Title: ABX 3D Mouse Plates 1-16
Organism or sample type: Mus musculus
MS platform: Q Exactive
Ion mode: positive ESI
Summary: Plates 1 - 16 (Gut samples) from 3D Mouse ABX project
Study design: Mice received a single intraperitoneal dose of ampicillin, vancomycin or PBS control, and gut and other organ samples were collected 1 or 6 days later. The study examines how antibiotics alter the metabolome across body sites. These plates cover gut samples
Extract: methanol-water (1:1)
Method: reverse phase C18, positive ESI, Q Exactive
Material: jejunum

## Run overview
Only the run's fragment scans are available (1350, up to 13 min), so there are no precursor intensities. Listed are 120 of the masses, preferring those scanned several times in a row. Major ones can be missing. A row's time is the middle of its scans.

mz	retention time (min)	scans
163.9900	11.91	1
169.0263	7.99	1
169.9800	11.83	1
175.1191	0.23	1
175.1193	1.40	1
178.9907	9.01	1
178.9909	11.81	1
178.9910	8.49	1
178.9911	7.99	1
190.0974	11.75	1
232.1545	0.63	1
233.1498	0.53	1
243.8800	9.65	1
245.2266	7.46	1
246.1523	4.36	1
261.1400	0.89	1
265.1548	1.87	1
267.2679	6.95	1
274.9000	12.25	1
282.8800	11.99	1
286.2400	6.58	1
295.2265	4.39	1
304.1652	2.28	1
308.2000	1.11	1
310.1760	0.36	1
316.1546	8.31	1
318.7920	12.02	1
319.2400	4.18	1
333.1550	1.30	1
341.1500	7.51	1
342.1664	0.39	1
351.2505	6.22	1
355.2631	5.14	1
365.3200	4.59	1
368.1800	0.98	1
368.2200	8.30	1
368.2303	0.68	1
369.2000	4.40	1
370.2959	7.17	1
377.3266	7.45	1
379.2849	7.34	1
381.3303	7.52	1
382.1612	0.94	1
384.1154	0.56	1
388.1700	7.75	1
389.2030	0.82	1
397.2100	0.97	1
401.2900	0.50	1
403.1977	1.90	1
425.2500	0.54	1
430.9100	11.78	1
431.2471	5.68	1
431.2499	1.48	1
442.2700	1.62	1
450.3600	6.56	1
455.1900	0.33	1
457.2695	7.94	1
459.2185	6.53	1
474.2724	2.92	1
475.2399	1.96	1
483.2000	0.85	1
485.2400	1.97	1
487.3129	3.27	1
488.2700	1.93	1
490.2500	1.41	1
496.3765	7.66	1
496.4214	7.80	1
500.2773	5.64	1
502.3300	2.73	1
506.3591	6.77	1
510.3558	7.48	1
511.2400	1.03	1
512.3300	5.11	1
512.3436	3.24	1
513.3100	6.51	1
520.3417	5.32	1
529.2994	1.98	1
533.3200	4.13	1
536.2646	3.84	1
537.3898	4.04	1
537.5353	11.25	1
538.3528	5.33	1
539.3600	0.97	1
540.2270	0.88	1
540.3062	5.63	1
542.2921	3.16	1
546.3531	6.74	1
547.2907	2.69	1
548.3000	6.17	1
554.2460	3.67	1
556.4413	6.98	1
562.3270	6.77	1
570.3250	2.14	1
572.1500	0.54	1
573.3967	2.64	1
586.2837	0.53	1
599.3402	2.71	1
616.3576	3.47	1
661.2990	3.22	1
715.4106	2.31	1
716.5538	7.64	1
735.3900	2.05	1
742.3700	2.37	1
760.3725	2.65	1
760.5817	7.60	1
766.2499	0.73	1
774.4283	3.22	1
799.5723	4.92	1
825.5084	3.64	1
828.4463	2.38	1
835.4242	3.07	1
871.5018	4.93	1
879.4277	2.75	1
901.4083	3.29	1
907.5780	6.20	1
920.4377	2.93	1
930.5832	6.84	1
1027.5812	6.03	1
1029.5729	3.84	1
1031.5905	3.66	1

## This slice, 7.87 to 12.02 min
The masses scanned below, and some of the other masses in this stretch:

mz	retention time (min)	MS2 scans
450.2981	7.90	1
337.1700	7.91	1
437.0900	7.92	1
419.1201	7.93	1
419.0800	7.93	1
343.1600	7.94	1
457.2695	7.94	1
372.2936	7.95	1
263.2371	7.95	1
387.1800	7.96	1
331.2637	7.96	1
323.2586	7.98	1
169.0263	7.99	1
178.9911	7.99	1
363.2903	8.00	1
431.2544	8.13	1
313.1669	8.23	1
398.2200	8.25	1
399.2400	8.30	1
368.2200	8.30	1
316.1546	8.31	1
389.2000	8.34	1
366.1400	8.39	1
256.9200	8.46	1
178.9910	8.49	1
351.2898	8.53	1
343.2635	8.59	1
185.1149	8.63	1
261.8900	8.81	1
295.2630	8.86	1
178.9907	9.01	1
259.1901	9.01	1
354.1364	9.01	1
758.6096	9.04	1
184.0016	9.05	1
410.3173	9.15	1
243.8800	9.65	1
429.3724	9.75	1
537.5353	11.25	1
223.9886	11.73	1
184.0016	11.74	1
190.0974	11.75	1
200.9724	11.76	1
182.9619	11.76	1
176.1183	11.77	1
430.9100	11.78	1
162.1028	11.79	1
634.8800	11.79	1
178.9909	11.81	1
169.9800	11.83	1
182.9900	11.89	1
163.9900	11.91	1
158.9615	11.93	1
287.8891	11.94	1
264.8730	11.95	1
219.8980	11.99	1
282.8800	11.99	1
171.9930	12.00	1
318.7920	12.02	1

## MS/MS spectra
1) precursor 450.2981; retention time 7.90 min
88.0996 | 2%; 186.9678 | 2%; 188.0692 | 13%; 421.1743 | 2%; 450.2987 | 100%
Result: A weak lead: FA 18:2 amide of phenylalanine, C27H41NO3, [M+Na]+. Another ion of the same compound would help confirm this.
Annotated peaks: 188.0692 = C9H11NNaO2+ | 450.2987 = C27H41NNaO3+ (precursor)

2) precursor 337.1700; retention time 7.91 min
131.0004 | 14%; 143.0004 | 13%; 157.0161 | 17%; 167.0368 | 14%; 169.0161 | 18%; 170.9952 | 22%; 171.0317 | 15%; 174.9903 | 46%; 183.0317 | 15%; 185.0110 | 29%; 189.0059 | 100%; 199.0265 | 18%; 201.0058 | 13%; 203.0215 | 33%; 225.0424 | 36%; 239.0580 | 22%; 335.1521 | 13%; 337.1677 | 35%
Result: Reads as nickel adduct ion (NiC15H35O2S+).

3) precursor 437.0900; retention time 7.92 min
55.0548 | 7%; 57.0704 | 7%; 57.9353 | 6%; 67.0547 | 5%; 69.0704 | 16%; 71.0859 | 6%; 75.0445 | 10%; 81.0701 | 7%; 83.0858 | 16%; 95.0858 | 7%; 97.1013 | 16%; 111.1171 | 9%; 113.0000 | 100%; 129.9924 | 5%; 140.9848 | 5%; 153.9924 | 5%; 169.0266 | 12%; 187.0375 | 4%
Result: Small ions: 111.1171 C8H15+, 97.1013 C7H13+, 95.0858 C7H11+, 83.0858 C6H11+, 81.0701 C6H9+, 75.0445 C3H7O2+, 71.0859 C5H11+, 69.0704 C5H9+, 67.0547 C5H7+, 57.0704 C4H9+, 55.0548 C4H7+. No confident formula. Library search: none.

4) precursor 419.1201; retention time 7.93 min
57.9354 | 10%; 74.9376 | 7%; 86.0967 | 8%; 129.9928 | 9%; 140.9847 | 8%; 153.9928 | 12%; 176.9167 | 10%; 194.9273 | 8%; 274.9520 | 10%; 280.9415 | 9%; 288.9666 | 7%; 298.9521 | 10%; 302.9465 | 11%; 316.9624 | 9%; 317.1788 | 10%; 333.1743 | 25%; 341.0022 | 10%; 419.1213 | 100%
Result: Small ions: 86.0967 C5H12N+. Commonly read as 86.0967 (leucine or isoleucine immonium), though other structures fit. No confident formula. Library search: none.

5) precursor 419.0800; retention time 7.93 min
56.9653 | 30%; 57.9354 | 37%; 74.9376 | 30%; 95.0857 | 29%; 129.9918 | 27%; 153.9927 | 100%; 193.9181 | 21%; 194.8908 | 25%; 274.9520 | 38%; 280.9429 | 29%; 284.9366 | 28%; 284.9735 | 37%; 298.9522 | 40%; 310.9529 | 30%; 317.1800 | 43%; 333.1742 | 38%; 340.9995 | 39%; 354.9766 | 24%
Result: Reads as inorganic or metal-containing ion.

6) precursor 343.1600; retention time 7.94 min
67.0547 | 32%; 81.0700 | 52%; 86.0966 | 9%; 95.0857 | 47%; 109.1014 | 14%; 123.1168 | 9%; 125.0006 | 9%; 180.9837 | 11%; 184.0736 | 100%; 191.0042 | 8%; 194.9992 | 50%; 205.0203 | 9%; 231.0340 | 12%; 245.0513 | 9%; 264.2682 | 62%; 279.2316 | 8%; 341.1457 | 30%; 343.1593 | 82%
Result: Small ions: 123.1168 C9H15+, 109.1014 C8H13+, 95.0857 C7H11+, 86.0966 C5H12N+, 81.0700 C6H9+, 67.0547 C5H7+. No confident formula. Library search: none.

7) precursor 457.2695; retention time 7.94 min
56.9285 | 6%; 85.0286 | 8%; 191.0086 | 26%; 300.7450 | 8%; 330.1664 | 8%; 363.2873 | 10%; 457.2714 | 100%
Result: C22H43NaO6P+; most likely C22H43O6P as [M+Na]+. No structure assigned. A better scan would help confirm this.
Annotated peaks: 85.0286 = C4H5O2+ | 191.0086 = C4H9NaO5P+ | 363.2873 = C21H40NaO3+ | 457.2714 = C22H43NaO6P+ (precursor)

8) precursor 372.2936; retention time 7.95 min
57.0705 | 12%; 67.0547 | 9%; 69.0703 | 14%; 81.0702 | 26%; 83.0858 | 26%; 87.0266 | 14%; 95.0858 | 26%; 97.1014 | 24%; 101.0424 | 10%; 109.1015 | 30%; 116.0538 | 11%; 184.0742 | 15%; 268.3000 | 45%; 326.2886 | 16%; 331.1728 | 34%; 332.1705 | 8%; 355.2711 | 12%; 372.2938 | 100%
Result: Losses from the precursor: CH2O2 to 326.2886. Small ions: 109.1015 C8H13+, 97.1014 C7H13+, 95.0858 C7H11+, 83.0858 C6H11+, 81.0702 C6H9+, 69.0703 C5H9+, 67.0547 C5H7+, 57.0705 C4H9+. No confident formula. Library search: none.

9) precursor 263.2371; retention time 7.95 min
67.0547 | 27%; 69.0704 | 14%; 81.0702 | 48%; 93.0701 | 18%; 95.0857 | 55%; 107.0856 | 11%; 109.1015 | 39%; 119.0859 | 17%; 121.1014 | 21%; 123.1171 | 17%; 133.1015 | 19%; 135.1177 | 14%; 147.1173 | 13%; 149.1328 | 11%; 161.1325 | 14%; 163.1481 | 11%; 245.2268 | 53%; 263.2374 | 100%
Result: The ion is C18H31O+. Class: Fatty Acyls.
Annotated peaks: 67.0547 = C5H7+ | 69.0704 = C5H9+ | 81.0702 = C6H9+ | 93.0701 = C7H9+ | 95.0857 = C7H11+ | 107.0856 = C8H11+ | 109.1015 = C8H13+ | 119.0859 = C9H11+ | 121.1014 = C9H13+ | 123.1171 = C9H15+ | 133.1015 = C10H13+ | 135.1177 = C10H15+ | 147.1173 = C11H15+ | 149.1328 = C11H17+ | 161.1325 = C12H17+ | 163.1481 = C12H19+ | 245.2268 = C18H29+ | 263.2374 = C18H31O+ (precursor)

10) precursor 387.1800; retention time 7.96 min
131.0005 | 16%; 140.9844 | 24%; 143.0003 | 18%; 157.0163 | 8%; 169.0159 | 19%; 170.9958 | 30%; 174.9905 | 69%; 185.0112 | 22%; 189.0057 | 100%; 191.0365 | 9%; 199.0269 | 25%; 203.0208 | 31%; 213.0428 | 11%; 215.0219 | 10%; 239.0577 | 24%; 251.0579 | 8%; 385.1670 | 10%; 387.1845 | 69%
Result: Reads as metal adduct ion.

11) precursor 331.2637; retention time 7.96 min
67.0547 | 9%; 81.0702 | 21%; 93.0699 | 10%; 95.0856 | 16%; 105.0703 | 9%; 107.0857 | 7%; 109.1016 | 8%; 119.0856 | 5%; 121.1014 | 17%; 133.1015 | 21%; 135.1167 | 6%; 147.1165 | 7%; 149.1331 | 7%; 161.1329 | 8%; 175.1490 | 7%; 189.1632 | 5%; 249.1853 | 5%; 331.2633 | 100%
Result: A weak lead: FA 22:4;O, C22H36O3, [M+H-H2O]+.
Annotated peaks: 67.0547 = C5H7+ | 81.0702 = C6H9+ | 93.0699 = C7H9+ | 95.0856 = C7H11+ | 105.0703 = C8H9+ | 107.0857 = C8H11+ | 109.1016 = C8H13+ | 119.0856 = C9H11+ | 121.1014 = C9H13+ | 133.1015 = C10H13+ | 135.1167 = C10H15+ | 147.1165 = C11H15+ | 149.1331 = C11H17+ | 161.1329 = C12H17+ | 175.1490 = C13H19+ | 189.1632 = C14H21+ | 249.1853 = C16H25O2+ | 331.2633 = C22H35O2+ (precursor)

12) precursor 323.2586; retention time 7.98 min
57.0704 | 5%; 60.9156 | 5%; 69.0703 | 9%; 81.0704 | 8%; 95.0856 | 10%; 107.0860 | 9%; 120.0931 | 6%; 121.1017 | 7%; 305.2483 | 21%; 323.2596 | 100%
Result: The ion is C20H35O3+.
Annotated peaks: 57.0704 = C4H9+ | 69.0703 = C5H9+ | 81.0704 = C6H9+ | 95.0856 = C7H11+ | 107.0860 = C8H11+ | 120.0931 = C9H12+• | 121.1017 = C9H13+ | 305.2483 = C20H33O2+ | 323.2596 = C20H35O3+ (precursor)
Ranked candidates for C20H34O3 [M+H]+: CCCCCc1oc(CCCCCCCCC(=O)O)c(C)c1C: 17% | 9-(5-hexyl-3-methylfuran-2-yl)nonanoic acid, CCCCCCc1cc(C)c(CCCCCCCCC(=O)O)o1: 6% | CCCc1oc(CCCCCCCCCCC(=O)O)c(C)c1C: 5% | 7-(5-heptyl-3,4-dimethylfuran-2-yl)heptanoic acid, CCCCCCCc1oc(CCCCCCC(=O)O)c(C)c1C: 4% | none of these: 68%

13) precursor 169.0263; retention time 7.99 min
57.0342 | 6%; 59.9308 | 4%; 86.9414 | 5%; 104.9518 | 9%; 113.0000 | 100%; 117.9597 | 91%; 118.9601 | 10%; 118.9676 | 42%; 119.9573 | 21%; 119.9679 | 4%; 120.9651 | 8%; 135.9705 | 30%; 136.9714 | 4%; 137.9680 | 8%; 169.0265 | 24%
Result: The ion is C4H10O5P+. A better scan would help confirm this. Some main peaks are unassigned, so the spectrum may be mixed.

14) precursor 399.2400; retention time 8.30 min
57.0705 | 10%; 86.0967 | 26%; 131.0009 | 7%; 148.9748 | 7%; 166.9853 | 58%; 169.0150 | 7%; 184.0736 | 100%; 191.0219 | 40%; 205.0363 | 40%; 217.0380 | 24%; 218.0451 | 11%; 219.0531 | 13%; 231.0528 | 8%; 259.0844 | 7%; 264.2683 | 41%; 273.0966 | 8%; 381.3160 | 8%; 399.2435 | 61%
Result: Small ions: 86.0967 C5H12N+, 57.0705 C4H9+. No confident formula. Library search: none.

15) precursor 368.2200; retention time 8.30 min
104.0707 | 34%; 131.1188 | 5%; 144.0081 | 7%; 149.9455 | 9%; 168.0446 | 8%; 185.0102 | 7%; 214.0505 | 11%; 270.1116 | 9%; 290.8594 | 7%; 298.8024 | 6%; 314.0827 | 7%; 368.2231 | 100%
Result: Small ions: 131.1188 C6H15N2O+, 104.0707 C4H10NO2+. No confident formula. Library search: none.

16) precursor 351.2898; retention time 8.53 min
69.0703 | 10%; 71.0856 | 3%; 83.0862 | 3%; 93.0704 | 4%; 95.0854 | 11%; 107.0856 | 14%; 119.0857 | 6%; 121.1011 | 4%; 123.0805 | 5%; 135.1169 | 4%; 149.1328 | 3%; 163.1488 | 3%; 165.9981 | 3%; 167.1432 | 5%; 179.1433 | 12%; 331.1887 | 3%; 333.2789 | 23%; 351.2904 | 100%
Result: The ion is C22H39O3+.
Annotated peaks: 69.0703 = C5H9+ | 71.0856 = C5H11+ | 83.0862 = C6H11+ | 93.0704 = C7H9+ | 95.0854 = C7H11+ | 107.0856 = C8H11+ | 119.0857 = C9H11+ | 121.1011 = C9H13+ | 123.0805 = C8H11O+ | 135.1169 = C10H15+ | 149.1328 = C11H17+ | 163.1488 = C12H19+ | 167.1432 = C11H19O+ | 179.1433 = C12H19O+ | 333.2789 = C22H37O2+ | 351.2904 = C22H39O3+ (precursor)

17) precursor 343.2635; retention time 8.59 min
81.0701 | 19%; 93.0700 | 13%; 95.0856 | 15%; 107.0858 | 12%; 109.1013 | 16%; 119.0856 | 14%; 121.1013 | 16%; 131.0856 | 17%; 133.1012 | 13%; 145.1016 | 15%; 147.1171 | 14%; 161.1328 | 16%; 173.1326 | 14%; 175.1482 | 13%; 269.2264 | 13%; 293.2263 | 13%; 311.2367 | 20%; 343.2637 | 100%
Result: Level 4: C23H34O2 | [M+H]+.
Annotated peaks: 81.0701 = C6H9+ | 93.0700 = C7H9+ | 95.0856 = C7H11+ | 107.0858 = C8H11+ | 109.1013 = C8H13+ | 119.0856 = C9H11+ | 121.1013 = C9H13+ | 131.0856 = C10H11+ | 133.1012 = C10H13+ | 145.1016 = C11H13+ | 147.1171 = C11H15+ | 161.1328 = C12H17+ | 173.1326 = C13H17+ | 175.1482 = C13H19+ | 269.2264 = C20H29+ | 293.2263 = C22H29+ | 311.2367 = C22H31O+ | 343.2637 = C23H35O2+ (precursor)

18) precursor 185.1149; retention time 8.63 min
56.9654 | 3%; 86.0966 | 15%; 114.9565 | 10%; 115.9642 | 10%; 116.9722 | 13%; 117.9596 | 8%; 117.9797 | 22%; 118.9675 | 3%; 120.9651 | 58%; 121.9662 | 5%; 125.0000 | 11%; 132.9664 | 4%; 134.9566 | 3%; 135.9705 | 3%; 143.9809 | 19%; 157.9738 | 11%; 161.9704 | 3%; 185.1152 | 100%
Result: Reads as inorganic or metal-containing ion.

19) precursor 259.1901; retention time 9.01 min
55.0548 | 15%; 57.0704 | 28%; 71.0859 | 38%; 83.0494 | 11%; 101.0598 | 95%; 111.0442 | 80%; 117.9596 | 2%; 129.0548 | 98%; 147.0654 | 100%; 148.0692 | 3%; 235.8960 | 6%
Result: Likely Mono(2-ethylhexyl) adipate, CCCCC(CC)COC(=O)CCCCC(=O)O or a close isomer (C14H26O4, [M+H]+).
Annotated peaks: 55.0548 = C4H7+ | 57.0704 = C4H9+ | 71.0859 = C5H11+ | 83.0494 = C5H7O+ | 101.0598 = C5H9O2+ | 111.0442 = C6H7O2+ | 129.0548 = C6H9O3+ | 147.0654 = C6H11O4+
Ranked candidates for C14H26O4 [M+H]+: Mono(2-ethylhexyl) adipate, CCCCC(CC)COC(=O)CCCCC(=O)O: 40% | Diisobutyl adipate, CC(C)COC(=O)CCCCC(=O)OCC(C)C: 4% | none of these: 56%

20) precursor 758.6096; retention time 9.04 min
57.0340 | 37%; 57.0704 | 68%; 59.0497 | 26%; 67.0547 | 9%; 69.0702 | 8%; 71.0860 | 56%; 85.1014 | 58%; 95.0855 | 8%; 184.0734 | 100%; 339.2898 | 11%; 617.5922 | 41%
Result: Formula only (level 4): ion C43H85NO7P+; adduct uncertain.
Annotated peaks: 57.0340 = C3H5O+ | 57.0704 = C4H9+ | 59.0497 = C3H7O+ | 67.0547 = C5H7+ | 69.0702 = C5H9+ | 71.0860 = C5H11+ | 85.1014 = C6H13+ | 95.0855 = C7H11+ | 184.0734 = C5H15NO4P+ | 339.2898 = C21H39O3+

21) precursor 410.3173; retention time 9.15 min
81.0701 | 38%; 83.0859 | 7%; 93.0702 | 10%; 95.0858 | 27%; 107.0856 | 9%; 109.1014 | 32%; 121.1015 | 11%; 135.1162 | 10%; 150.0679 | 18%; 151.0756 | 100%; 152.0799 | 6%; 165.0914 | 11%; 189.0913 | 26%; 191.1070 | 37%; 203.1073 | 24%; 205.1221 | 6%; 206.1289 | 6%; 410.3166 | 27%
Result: Precursor ion composition C28H42O2+; no structure assigned.
Annotated peaks: 81.0701 = C6H9+ | 83.0859 = C6H11+ | 93.0702 = C7H9+ | 95.0858 = C7H11+ | 107.0856 = C8H11+ | 109.1014 = C8H13+ | 121.1015 = C9H13+ | 135.1162 = C10H15+ | 150.0679 = C9H10O2+• | 151.0756 = C9H11O2+ | 165.0914 = C10H13O2+ | 189.0913 = C12H13O2+ | 191.1070 = C12H15O2+ | 203.1073 = C13H15O2+ | 205.1221 = C13H17O2+ | 410.3166 = C28H42O2+ (precursor)

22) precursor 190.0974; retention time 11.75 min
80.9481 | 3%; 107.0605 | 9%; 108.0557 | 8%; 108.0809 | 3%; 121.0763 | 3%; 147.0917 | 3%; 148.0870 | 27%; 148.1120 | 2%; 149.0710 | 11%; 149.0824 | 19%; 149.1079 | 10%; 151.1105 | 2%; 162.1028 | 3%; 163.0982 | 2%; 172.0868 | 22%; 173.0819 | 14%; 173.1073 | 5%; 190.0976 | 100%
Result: The ion is C10H12N3O+.
Annotated peaks: 107.0605 = C6H7N2+ | 108.0557 = C5H6N3+ | 108.0809 = C7H10N+ | 121.0763 = C7H9N2+ | 147.0917 = C9H11N2+ | 148.0870 = C8H10N3+ | 149.0710 = C8H9N2O+ | 162.1028 = C9H12N3+ | 172.0868 = C10H10N3+ | 190.0976 = C10H12N3O+ (precursor)

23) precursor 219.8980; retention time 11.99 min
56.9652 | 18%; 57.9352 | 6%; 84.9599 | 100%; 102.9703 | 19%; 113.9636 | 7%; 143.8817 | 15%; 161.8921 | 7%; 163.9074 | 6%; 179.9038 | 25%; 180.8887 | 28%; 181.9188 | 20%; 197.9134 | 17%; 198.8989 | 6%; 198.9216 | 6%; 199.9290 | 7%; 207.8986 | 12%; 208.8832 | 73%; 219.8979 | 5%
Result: Reads as inorganic or metal-containing ion.

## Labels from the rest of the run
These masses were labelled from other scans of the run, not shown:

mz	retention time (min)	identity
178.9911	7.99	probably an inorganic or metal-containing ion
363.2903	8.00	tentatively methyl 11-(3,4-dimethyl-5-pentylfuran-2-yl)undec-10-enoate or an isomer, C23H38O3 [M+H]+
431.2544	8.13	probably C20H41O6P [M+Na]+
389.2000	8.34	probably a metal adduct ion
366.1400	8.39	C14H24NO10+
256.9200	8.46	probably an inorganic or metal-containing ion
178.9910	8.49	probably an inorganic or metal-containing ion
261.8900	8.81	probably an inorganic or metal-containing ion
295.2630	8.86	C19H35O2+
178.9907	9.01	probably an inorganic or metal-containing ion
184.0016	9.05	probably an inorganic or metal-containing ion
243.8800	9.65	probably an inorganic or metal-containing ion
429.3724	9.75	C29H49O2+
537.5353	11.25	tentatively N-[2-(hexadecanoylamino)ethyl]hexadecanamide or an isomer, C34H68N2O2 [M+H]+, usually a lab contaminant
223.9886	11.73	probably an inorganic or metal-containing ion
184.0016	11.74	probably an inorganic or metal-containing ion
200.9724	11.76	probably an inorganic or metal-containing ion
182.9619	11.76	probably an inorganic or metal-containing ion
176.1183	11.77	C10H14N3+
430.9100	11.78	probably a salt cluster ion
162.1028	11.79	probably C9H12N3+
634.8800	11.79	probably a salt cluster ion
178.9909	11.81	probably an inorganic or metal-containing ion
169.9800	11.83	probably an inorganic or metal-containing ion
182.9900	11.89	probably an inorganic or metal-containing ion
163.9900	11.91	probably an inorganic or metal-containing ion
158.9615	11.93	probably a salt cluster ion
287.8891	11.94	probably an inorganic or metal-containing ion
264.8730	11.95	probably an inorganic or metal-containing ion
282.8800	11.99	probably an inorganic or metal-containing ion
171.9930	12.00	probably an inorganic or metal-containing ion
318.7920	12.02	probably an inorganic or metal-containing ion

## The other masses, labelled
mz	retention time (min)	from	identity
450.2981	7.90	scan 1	tentatively FA 18:2 amide of phenylalanine, C27H41NO3 [M+Na]+
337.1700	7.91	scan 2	probably a nickel adduct ion
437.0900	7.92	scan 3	no label
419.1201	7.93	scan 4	no label
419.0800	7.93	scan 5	probably an inorganic or metal-containing ion
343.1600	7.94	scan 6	no label
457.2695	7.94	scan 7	probably C22H43O6P [M+Na]+
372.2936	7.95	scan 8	no label
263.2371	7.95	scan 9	C18H31O+
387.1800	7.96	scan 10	probably a metal adduct ion
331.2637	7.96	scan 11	tentatively FA 22:4;O, C22H36O3 [M+H-H2O]+
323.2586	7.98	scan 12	C20H35O3+
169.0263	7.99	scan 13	probably C4H10O5P+ (the spectrum may be mixed)
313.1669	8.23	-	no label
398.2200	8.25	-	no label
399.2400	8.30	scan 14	no label
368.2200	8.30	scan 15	no label
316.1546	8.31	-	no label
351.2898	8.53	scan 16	C22H39O3+
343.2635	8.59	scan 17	probably C23H34O2 [M+H]+
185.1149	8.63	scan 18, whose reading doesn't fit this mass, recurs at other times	no label (perhaps background, or a peak's tail)
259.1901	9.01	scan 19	likely Mono(2-ethylhexyl) adipate or an isomer, C14H26O4 [M+H]+, usually a lab contaminant
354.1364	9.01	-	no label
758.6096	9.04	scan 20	C43H85NO7P+
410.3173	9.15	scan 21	C28H42O2+
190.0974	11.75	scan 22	C10H12N3O+
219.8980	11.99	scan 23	probably an inorganic or metal-containing ion